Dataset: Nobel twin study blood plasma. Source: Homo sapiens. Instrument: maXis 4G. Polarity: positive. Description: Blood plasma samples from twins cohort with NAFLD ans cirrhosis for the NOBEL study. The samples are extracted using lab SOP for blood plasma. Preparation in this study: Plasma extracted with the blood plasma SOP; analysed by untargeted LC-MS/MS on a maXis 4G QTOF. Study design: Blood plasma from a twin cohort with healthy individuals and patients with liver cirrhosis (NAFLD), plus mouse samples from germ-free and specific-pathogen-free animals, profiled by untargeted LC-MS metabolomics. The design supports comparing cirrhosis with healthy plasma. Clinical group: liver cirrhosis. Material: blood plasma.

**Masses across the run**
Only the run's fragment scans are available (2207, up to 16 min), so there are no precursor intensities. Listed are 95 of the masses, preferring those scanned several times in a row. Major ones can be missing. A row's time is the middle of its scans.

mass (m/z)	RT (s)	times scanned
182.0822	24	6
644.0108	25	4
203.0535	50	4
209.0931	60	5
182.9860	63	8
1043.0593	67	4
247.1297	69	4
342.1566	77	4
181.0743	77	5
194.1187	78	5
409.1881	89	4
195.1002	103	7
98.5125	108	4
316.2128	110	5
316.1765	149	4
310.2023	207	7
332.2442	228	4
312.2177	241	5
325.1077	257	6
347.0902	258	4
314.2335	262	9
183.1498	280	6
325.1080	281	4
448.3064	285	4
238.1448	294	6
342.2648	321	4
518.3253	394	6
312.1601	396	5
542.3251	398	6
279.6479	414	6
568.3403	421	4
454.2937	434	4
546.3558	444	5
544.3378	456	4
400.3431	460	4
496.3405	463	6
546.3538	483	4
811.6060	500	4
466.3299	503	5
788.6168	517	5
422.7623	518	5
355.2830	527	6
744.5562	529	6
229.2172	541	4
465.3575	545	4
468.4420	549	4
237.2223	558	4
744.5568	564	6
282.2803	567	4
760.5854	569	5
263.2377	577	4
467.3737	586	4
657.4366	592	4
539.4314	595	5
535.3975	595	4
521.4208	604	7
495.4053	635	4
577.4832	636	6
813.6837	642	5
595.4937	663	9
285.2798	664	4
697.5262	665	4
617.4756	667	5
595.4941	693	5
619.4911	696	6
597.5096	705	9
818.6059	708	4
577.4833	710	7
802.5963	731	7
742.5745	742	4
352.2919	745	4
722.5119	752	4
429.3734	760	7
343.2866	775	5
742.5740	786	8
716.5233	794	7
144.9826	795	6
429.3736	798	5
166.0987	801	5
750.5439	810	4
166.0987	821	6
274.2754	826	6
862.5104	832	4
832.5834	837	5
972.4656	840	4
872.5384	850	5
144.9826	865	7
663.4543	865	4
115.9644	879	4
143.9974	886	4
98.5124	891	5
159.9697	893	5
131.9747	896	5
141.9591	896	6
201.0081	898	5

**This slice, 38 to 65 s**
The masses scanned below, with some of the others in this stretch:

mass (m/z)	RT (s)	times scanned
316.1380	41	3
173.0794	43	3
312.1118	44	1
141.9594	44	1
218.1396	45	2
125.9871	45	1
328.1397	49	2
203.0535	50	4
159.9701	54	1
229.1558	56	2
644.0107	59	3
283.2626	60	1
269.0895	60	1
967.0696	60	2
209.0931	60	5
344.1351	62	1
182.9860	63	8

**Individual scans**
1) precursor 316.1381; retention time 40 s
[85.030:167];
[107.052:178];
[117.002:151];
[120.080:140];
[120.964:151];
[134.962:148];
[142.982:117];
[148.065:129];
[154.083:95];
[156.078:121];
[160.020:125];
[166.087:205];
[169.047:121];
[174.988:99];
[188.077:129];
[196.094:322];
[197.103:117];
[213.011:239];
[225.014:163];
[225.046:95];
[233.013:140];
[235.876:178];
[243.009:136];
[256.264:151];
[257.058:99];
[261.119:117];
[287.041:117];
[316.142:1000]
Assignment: Precursor loses C6H10O5 to 154.083. Low-mass fragments fit 85.030 C4H5O2+.

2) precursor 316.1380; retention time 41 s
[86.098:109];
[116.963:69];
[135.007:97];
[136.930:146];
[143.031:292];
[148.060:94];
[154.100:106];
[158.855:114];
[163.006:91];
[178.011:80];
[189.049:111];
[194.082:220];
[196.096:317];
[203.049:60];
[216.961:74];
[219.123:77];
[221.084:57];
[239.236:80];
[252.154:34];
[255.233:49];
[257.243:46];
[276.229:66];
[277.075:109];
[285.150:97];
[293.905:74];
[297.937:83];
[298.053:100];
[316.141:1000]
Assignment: The ion is C12H23NNaO7+. Another ion of the same compound would help confirm this.

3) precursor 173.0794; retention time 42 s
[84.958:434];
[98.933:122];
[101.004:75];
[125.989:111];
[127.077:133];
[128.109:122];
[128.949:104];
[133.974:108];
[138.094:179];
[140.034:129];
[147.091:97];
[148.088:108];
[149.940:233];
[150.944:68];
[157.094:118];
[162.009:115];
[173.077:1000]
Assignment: Reads as inorganic or metal-containing ion. This scan alone may not settle the call.

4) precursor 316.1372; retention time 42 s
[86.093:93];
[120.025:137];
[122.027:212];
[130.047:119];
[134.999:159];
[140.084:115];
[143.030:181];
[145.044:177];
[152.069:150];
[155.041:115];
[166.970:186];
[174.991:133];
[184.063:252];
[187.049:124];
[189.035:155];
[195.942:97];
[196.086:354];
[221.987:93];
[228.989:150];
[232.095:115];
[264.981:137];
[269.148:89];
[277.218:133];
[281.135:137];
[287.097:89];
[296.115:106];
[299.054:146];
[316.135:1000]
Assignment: Ion formula probably C12H23NNaO7+. This scan alone may not settle the call. Some main peaks are unassigned, so the spectrum may be mixed.

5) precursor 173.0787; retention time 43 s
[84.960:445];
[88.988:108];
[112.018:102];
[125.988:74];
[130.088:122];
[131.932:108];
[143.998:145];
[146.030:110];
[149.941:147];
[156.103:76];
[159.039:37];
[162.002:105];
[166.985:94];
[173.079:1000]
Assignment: Reads as inorganic or metal-containing ion. This scan alone may not settle the call.

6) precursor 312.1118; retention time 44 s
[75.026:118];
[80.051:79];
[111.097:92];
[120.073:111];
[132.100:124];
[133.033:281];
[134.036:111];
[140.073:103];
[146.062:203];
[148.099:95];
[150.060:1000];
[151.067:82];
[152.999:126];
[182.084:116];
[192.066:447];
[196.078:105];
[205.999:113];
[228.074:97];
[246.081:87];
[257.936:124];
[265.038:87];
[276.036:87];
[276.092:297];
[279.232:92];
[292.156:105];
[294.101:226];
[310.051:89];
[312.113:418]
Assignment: Ion formula probably C11H22NO7S+.
Chance of each structure for C11H21NO7S [M+H]+: 19% CSCCC(NC1(CO)OC(CO)C(O)C1O)C(=O)O; 81% other
Assigned peaks: 75.026 C3H7S+; 80.051 C5H6N+; 133.033 C5H9O2S+; 150.060 C5H12NO2S+; 182.084 C6H16NO3S+; 192.066 C10H10NO3+; 246.081 C10H16NO4S+; 276.092 C11H18NO5S+ (2 H2O lost); 294.101 C11H20NO6S+ (H2O lost); 312.113 C11H22NO7S+ precursor

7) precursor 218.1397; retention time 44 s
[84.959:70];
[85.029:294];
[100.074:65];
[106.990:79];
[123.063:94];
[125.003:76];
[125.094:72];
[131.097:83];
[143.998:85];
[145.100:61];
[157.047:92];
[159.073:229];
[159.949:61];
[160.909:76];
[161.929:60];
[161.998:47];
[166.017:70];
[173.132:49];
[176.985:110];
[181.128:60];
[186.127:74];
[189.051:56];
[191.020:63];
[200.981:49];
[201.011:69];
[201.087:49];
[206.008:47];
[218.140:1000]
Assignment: Ion formula probably C10H20NO4+.

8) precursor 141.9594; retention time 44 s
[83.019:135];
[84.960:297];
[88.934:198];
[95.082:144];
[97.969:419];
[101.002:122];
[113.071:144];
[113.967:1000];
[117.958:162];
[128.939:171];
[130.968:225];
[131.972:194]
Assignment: Reads as inorganic or metal-containing ion.

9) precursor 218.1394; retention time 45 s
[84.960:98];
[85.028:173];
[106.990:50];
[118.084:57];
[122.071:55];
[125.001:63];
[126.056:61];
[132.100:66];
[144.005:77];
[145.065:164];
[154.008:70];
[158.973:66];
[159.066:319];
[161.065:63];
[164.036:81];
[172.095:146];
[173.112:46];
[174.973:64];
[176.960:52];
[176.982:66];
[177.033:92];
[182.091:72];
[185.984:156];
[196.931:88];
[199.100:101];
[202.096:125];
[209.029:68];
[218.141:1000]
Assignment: Ion formula probably C10H20NO4+.

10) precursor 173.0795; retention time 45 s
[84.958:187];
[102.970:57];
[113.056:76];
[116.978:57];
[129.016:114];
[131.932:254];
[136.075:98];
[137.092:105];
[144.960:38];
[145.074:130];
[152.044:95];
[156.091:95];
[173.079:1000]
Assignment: Reads as inorganic or metal-containing ion. This scan alone may not settle the call.

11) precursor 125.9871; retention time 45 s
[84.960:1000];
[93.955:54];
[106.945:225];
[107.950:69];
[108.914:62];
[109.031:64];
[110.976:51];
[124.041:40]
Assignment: Reads as inorganic or metal-containing ion.

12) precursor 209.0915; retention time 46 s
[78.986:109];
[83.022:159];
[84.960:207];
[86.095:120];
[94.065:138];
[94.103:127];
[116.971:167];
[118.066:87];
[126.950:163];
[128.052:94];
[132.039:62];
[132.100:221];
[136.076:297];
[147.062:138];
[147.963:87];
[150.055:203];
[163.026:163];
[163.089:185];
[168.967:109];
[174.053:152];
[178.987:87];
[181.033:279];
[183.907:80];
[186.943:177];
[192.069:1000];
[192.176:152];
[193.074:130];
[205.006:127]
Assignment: C10H13N2O3+; most likely C10H12N2O3 as [M+H]+. No structure assigned.

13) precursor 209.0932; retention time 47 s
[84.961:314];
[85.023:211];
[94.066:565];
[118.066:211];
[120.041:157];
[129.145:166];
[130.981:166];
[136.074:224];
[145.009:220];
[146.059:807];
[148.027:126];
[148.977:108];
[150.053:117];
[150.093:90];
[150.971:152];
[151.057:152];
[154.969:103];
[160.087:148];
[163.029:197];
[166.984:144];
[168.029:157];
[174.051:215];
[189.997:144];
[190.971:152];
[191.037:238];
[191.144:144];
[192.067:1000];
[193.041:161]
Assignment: Precursor loses NH3 to 192.067. Formula candidates: C10H13N2O3+ 0.78. The first would be C10H12N2O3 as [M+H]+. If C10H13N2O3+: peaks explained: 192.067 C10H10NO3+, 150.093 C9H12NO+, 146.059 C9H8NO+, 118.066 C8H8N+, 94.066 C6H8N+. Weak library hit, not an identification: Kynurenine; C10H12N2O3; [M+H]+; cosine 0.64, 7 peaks.

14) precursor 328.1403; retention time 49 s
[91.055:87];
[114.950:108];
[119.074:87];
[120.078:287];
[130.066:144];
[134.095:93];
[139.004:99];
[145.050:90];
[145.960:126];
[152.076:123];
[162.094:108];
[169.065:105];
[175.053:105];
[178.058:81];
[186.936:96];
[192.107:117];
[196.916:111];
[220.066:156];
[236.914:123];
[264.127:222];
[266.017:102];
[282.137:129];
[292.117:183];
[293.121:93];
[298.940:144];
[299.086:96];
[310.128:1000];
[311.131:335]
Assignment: C15H22NO7+; most likely C15H21NO7 as [M+H]+. No structure assigned.

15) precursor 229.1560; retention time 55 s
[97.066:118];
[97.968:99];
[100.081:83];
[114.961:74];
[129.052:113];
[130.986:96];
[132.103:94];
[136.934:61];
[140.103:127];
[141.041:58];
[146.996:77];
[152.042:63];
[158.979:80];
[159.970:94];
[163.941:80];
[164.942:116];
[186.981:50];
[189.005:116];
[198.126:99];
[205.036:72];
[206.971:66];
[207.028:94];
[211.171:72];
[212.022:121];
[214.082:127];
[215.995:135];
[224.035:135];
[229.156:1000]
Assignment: Ion formula probably C11H21N2O3+. This scan alone may not settle the call.

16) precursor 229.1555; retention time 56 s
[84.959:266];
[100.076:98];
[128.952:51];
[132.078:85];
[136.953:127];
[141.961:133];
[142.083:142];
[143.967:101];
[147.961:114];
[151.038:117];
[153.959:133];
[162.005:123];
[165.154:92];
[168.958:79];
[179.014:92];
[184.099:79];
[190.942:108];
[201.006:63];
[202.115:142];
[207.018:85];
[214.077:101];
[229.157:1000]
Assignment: Ion formula probably C11H21N2O3+. This scan alone may not settle the call. Some main peaks are unassigned, so the spectrum may be mixed.

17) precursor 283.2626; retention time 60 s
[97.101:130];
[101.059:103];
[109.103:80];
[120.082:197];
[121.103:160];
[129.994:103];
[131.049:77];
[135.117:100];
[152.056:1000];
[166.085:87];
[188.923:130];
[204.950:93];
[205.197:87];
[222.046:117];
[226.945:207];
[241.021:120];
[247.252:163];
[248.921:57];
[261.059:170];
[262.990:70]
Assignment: Low-mass fragments fit 109.103 C8H13+, 97.101 C7H13+.

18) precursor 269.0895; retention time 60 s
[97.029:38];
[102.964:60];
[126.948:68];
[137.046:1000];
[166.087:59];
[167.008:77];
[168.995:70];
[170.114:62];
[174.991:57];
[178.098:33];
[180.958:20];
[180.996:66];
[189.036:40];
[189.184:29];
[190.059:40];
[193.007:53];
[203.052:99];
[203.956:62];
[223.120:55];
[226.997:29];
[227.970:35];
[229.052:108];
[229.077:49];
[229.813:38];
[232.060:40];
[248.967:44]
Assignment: Ion formula probably C10H13N4O5+.
Chance of each structure for C10H12N4O5 [M+H]+: 10% Allopurinol riboside, OCC1OC(n2ncc3c(O)ncnc32)C(O)C1O; 4% Inosine, O=c1nc[nH]c2c1ncn2C1OC(CO)C(O)C1O; 86% other
Assigned peaks: 137.046 C5H5N4O+; 166.087 C9H12NO2+

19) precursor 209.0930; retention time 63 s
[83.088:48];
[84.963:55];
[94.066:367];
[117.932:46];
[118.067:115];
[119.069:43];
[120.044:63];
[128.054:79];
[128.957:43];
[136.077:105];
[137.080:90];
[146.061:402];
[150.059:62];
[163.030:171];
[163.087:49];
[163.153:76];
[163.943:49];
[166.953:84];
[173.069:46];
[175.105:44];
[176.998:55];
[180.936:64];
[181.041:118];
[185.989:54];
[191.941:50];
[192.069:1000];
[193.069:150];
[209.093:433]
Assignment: C10H13N2O3+; most likely C10H12N2O3 as [M+H]+. No structure assigned.

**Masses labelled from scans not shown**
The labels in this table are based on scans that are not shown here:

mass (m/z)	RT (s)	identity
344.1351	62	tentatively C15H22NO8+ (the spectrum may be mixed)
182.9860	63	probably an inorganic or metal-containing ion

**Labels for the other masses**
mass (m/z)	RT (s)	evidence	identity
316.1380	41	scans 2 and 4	probably C12H23NNaO7+
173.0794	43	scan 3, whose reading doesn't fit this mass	not assigned
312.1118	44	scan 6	tentatively C11H22NO7S+
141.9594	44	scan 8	probably an inorganic or metal-containing ion
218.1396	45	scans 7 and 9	tentatively C10H20NO4+
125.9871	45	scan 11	probably an inorganic or metal-containing ion
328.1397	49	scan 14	probably C15H21NO7 [M+H]+
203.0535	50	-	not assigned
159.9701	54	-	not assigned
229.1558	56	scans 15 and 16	tentatively C11H21N2O3+
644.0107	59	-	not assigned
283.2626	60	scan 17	not assigned
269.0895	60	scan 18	tentatively C10H13N4O5+
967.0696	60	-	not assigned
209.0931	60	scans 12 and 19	probably C10H12N2O3 [M+H]+